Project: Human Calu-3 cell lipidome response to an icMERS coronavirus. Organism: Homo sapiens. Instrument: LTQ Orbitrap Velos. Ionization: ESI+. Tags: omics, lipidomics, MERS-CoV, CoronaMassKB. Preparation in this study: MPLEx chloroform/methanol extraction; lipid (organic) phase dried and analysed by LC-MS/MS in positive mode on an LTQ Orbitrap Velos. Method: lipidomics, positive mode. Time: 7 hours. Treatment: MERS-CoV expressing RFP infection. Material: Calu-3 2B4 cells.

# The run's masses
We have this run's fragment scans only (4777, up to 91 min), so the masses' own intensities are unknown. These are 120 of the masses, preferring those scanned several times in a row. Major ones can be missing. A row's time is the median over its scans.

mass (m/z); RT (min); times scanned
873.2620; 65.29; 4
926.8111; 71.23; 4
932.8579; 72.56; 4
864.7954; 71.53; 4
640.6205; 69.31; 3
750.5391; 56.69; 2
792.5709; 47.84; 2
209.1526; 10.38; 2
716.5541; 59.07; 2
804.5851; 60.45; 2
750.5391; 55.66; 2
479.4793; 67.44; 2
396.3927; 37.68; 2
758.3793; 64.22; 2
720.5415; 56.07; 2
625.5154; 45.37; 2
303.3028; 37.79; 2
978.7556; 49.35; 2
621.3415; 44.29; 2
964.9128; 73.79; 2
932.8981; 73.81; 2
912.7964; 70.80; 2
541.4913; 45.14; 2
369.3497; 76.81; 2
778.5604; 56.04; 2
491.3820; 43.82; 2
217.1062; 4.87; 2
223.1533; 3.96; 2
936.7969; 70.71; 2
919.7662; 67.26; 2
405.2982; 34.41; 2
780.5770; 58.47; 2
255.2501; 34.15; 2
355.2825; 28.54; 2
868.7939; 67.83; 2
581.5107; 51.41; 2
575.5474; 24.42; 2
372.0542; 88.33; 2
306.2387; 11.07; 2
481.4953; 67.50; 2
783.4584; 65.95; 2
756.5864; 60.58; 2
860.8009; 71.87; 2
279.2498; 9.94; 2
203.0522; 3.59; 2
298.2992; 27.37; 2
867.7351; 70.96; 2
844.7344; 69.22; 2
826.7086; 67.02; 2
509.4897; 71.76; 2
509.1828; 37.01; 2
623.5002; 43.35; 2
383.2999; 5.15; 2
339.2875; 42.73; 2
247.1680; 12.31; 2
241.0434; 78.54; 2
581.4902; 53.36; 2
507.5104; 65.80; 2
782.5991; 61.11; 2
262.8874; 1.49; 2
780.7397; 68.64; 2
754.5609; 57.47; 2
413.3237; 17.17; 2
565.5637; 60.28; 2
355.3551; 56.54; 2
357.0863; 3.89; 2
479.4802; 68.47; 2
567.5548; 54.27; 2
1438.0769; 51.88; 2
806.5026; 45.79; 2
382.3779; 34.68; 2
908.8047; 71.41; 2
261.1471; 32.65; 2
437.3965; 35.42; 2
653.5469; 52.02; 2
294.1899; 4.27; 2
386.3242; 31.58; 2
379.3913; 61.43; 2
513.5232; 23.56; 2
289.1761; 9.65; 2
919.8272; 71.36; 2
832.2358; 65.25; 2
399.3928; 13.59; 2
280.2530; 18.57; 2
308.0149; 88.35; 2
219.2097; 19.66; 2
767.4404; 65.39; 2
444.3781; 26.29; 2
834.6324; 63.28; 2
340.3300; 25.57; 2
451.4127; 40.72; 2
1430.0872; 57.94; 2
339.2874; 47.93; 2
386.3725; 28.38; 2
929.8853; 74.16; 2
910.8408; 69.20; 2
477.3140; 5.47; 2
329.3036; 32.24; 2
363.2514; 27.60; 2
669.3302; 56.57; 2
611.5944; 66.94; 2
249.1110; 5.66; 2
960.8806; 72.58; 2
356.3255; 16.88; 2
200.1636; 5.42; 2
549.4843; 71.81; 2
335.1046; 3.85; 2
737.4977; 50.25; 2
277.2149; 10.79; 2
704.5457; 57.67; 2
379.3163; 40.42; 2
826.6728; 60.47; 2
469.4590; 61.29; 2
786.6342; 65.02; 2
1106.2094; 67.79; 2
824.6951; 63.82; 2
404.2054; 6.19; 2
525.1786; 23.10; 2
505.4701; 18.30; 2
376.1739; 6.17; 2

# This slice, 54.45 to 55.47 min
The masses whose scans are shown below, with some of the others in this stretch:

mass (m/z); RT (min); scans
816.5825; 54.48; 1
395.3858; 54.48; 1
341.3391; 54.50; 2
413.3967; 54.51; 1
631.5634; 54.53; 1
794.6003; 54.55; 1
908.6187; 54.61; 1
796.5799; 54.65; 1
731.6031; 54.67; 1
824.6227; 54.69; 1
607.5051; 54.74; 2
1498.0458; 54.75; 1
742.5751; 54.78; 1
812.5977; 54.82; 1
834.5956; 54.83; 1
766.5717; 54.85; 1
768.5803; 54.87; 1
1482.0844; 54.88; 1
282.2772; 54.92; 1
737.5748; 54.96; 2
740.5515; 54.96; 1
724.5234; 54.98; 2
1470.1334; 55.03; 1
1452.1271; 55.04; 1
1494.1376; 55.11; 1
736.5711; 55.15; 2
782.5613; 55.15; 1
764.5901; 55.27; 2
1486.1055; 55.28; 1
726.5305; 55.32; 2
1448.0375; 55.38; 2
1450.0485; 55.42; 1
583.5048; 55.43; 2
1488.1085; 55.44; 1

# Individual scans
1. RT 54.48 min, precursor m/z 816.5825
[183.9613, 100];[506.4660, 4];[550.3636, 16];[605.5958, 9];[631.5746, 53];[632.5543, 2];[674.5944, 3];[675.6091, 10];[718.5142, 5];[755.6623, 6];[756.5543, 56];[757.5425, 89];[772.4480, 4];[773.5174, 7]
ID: Best ion formula, uncertain: C46H84NNaO7P+. Another ion of the same compound would help confirm this.

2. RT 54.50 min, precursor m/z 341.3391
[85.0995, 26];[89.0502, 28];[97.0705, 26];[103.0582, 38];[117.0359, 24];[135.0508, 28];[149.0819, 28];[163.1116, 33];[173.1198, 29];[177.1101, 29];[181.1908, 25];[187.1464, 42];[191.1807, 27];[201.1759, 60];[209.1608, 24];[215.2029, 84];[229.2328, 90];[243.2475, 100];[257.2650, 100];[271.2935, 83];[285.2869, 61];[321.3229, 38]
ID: The ion is C22H45O2+. A better scan would help confirm this. Much of the strong signal is not assigned to this ion.

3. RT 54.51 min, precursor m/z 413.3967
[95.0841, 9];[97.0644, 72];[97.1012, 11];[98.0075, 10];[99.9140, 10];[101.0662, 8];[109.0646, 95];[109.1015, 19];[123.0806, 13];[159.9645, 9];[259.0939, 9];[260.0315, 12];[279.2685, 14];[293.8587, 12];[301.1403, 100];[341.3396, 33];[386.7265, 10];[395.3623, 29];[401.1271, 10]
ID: Best ion formula, uncertain: C26H53O3+. Another ion of the same compound would help confirm this.
Assigned peaks:
341.3396 C22H45O2+ (C4H8O lost)
123.0806 C8H11O+
109.1015 C8H13+
109.0646 C7H9O+
97.1012 C7H13+
97.0644 C6H9O+

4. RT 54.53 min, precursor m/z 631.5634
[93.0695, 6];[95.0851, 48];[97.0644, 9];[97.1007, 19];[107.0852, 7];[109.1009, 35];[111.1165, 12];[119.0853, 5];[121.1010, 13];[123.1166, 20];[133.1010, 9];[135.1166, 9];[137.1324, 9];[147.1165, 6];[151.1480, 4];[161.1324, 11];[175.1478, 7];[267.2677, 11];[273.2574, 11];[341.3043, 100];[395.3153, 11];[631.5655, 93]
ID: C41H75O4+; most likely C41H76O5 as [M+H-H2O]+. No structure assigned.
Assigned peaks:
631.5655 C41H75O4+ (precursor)
395.3153 C24H43O4+
341.3043 C21H41O3+
273.2574 C20H33+
267.2677 C18H35O+
175.1478 C13H19+
161.1324 C12H17+
151.1480 C11H19+
147.1165 C11H15+
137.1324 C10H17+
135.1166 C10H15+
133.1010 C10H13+
123.1166 C9H15+
121.1010 C9H13+
119.0853 C9H11+
111.1165 C8H15+
109.1009 C8H13+
107.0852 C8H11+
97.1007 C7H13+
97.0644 C6H9O+
95.0851 C7H11+
93.0695 C7H9+

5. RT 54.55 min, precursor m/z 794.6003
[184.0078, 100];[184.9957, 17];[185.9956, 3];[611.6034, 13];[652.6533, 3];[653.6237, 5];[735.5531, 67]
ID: Likely the lipid PC O-38:5 (C46H84NO7P, [M+H]+). A better scan would help confirm this.
Assigned peaks:
735.5531 C43H78NO6P+•
653.6237 C45H81O2+

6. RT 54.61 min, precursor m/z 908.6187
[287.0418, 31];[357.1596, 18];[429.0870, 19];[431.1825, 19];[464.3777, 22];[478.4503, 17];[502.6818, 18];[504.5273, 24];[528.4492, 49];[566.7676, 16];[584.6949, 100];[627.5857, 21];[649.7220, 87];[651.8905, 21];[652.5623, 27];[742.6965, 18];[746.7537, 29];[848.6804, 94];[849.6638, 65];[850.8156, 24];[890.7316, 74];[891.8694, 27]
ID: Best ion formula, uncertain: C47H91NO13P+. A better scan would help confirm this. Much of the strong signal is not assigned to this ion.

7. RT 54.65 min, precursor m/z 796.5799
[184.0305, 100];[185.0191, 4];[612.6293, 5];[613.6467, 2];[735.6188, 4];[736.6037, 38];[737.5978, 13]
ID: Best ion formula, uncertain: C45H83NO8P+.

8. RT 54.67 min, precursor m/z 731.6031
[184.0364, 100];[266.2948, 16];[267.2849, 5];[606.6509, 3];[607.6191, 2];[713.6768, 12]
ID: Best ion formula, uncertain: C41H84N2O6P+. A better scan would help confirm this.
Assigned peaks:
184.0364 C4H11NO5P+

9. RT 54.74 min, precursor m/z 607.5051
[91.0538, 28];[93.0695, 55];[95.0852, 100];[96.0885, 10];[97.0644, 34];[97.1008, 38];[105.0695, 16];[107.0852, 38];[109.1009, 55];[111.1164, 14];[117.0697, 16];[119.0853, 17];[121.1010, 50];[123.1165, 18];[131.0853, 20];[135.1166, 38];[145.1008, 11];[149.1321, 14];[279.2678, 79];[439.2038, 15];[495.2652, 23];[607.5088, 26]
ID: Best ion formula, uncertain: C41H67O3+.
Assigned peaks:
607.5088 C41H67O3+ (precursor)
279.2678 C19H35O+
149.1321 C11H17+
145.1008 C11H13+
135.1166 C10H15+
131.0853 C10H11+
123.1165 C9H15+
121.1010 C9H13+
119.0853 C9H11+
117.0697 C9H9+
111.1164 C8H15+
109.1009 C8H13+
107.0852 C8H11+
105.0695 C8H9+
97.1008 C7H13+
97.0644 C6H9O+
95.0852 C7H11+
93.0695 C7H9+
91.0538 C7H7+

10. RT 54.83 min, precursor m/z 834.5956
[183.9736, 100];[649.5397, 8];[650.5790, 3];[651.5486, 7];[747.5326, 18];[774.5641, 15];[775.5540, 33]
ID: Best ion formula, uncertain: C48H85NO8P+. A better scan would help confirm this. Much of the strong signal is not assigned to this ion.

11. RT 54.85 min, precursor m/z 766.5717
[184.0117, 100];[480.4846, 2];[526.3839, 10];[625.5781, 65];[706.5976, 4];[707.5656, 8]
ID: Best ion formula, uncertain: C44H81NO7P+. A better scan would help confirm this.

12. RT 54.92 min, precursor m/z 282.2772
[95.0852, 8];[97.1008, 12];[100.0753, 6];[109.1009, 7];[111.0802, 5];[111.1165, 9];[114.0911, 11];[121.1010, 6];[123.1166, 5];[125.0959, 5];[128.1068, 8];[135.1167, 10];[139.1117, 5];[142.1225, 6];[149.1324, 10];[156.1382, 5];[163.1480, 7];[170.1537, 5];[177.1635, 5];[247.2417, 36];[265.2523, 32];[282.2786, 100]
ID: A weak lead: FA 18:1 amide, C18H35NO, [M+H]+.
Assigned peaks:
282.2786 C18H36NO+ (precursor)
265.2523 C18H33O+ (NH3 lost)
247.2417 C18H31+ (H2O + NH3 lost)
170.1537 C10H20NO+
156.1382 C9H18NO+
149.1324 C11H17+
142.1225 C8H16NO+
139.1117 C9H15O+
135.1167 C10H15+
128.1068 C7H14NO+
125.0959 C8H13O+
123.1166 C9H15+
121.1010 C9H13+
114.0911 C6H12NO+
111.1165 C8H15+
111.0802 C7H11O+
109.1009 C8H13+
100.0753 C5H10NO+
97.1008 C7H13+
95.0852 C7H11+

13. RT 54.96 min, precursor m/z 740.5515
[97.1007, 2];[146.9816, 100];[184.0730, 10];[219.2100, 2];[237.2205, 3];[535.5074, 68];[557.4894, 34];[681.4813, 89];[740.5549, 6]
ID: A weak lead: PC O-32:1, C40H80NO7P, [M+Na]+.
Assigned peaks:
740.5549 C40H80NNaO7P+ (precursor)
681.4813 C37H71NaO7P+ (C3H9N lost)
557.4894 C35H66NaO3+
146.9816 C2H5NaO4P+

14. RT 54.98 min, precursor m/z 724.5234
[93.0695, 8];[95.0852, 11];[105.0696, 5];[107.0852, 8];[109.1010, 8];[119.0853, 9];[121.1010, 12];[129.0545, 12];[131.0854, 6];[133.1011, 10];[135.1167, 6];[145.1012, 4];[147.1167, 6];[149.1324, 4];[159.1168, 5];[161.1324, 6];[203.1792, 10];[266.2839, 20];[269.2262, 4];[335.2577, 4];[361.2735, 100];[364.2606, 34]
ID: The ion is C41H75NO7P+. Class: Glycerophospholipids.
Assigned peaks:
364.2606 C18H39NO4P+
361.2735 C23H37O3+
335.2577 C21H35O3+
269.2262 C20H29+
266.2839 C18H36N+
203.1792 C15H23+
161.1324 C12H17+
159.1168 C12H15+
147.1167 C11H15+
145.1012 C11H13+
135.1167 C10H15+
133.1011 C10H13+
131.0854 C10H11+
129.0545 C6H9O3+
121.1010 C9H13+
119.0853 C9H11+
109.1010 C8H13+
107.0852 C8H11+
105.0696 C8H9+
95.0852 C7H11+
93.0695 C7H9+

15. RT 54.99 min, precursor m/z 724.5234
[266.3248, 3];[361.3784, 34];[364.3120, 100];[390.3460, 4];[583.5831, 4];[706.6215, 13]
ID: Best ion formula, uncertain: C41H75NO7P+. A better scan would help confirm this.

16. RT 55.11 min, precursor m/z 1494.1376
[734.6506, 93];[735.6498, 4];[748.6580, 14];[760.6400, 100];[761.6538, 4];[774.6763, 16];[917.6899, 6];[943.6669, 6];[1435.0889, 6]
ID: Best ion formula, uncertain: C80H164N2NaO16P2+. Another ion of the same compound would help confirm this. Much of the strong signal is not assigned to this ion.

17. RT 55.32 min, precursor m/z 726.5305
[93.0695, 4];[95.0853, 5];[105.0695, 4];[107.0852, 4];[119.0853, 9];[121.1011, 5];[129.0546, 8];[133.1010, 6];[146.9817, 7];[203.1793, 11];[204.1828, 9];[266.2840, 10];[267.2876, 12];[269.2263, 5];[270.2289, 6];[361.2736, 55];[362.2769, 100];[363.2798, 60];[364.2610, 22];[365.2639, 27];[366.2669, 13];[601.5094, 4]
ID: Best ion formula, uncertain: C41H75NO7P+. Class: Glycerophospholipids. What was isolated is the M+2 isotope of that ion.

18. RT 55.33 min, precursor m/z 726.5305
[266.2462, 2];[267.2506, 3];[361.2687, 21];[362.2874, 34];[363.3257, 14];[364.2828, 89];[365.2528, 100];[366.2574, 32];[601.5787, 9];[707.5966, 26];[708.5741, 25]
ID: Best ion formula, uncertain: C41H75NO7P+. What was isolated is the M+2 isotope of that ion.

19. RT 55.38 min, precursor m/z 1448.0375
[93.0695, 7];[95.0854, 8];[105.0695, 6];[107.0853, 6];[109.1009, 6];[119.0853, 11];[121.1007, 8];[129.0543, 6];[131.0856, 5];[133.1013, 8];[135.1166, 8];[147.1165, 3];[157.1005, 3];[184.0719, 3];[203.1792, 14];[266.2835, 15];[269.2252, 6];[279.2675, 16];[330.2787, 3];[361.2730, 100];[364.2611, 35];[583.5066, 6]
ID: A weak lead: PE O-36:5, C41H74NO7P, [2M+H]+. Another ion of the same compound would help confirm this.
Assigned peaks:
364.2611 C18H39NO4P+
361.2730 C23H37O3+
279.2675 C19H35O+
269.2252 C20H29+
266.2835 C18H36N+
203.1792 C15H23+
135.1166 C10H15+
133.1013 C10H13+
131.0856 C10H11+
129.0543 C6H9O3+
121.1007 C9H13+
119.0853 C9H11+
109.1009 C8H13+
107.0853 C8H11+
105.0695 C8H9+
95.0854 C7H11+
93.0695 C7H9+

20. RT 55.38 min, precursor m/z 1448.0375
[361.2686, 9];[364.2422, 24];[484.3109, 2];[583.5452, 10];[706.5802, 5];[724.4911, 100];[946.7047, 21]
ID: The ion is C82H149N2O14P2+. Another ion of the same compound would help confirm this. Much of the strong signal is not assigned to this ion.

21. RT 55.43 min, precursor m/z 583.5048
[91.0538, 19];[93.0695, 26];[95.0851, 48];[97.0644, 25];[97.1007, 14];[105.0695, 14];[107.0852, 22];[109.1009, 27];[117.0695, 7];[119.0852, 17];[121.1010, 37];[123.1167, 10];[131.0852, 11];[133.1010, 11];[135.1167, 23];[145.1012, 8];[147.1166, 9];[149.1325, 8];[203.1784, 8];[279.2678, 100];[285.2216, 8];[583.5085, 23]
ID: Best ion formula, uncertain: C39H67O3+.
Assigned peaks:
583.5085 C39H67O3+ (precursor)
285.2216 C20H29O+
279.2678 C19H35O+
203.1784 C15H23+
149.1325 C11H17+
147.1166 C11H15+
145.1012 C11H13+
135.1167 C10H15+
133.1010 C10H13+
131.0852 C10H11+
123.1167 C9H15+
121.1010 C9H13+
119.0852 C9H11+
117.0695 C9H9+
109.1009 C8H13+
107.0852 C8H11+
105.0695 C8H9+
97.1007 C7H13+
97.0644 C6H9O+
95.0851 C7H11+
93.0695 C7H9+
91.0538 C7H7+

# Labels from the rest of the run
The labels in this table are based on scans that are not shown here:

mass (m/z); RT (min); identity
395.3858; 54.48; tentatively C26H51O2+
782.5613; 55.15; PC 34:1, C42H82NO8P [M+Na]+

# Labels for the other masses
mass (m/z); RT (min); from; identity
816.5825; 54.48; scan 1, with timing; probably [M+Na]+ of the molecule that gives 794.6003 (likely PC O-38:5)
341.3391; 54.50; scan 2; probably C22H45O2+ (the spectrum may be mixed)
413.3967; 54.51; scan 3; tentatively C26H53O3+
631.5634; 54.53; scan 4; probably C41H76O5 [M+H-H2O]+
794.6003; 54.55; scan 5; likely PC O-38:5, C46H84NO7P [M+H]+
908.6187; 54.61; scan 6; tentatively C47H91NO13P+ (the spectrum may be mixed)
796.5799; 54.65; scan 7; tentatively C45H83NO8P+
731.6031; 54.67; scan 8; tentatively C41H84N2O6P+
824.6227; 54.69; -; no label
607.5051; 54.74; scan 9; tentatively C41H67O3+
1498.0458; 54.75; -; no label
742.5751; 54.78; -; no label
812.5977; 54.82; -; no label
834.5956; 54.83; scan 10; tentatively C48H85NO8P+ (the spectrum may be mixed)
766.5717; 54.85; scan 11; tentatively C44H81NO7P+
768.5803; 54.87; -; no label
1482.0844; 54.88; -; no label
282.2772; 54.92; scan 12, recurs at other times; tentatively FA 18:1 amide, C18H35NO [M+H]+, usually a lab contaminant (perhaps background, or a peak's tail)
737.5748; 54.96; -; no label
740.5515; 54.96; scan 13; tentatively PC O-32:1, C40H80NO7P [M+Na]+
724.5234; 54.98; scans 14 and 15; C41H75NO7P+
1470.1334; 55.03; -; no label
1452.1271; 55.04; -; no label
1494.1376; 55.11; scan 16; tentatively C80H164N2NaO16P2+ (the spectrum may be mixed)
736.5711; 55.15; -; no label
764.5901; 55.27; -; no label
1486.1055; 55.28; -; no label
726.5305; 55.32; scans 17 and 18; perhaps an isotope peak of C41H75NO7P+
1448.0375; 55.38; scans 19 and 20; tentatively PE O-36:5, C41H74NO7P [2M+H]+
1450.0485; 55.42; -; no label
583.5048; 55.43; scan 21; tentatively C39H67O3+
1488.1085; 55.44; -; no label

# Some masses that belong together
- At 54.55 min, 2 masses probably come from one molecule, likely PC O-38:5 (C46H84NO7P): 794.6003 [M+H]+ and 816.5825 [M+Na]+.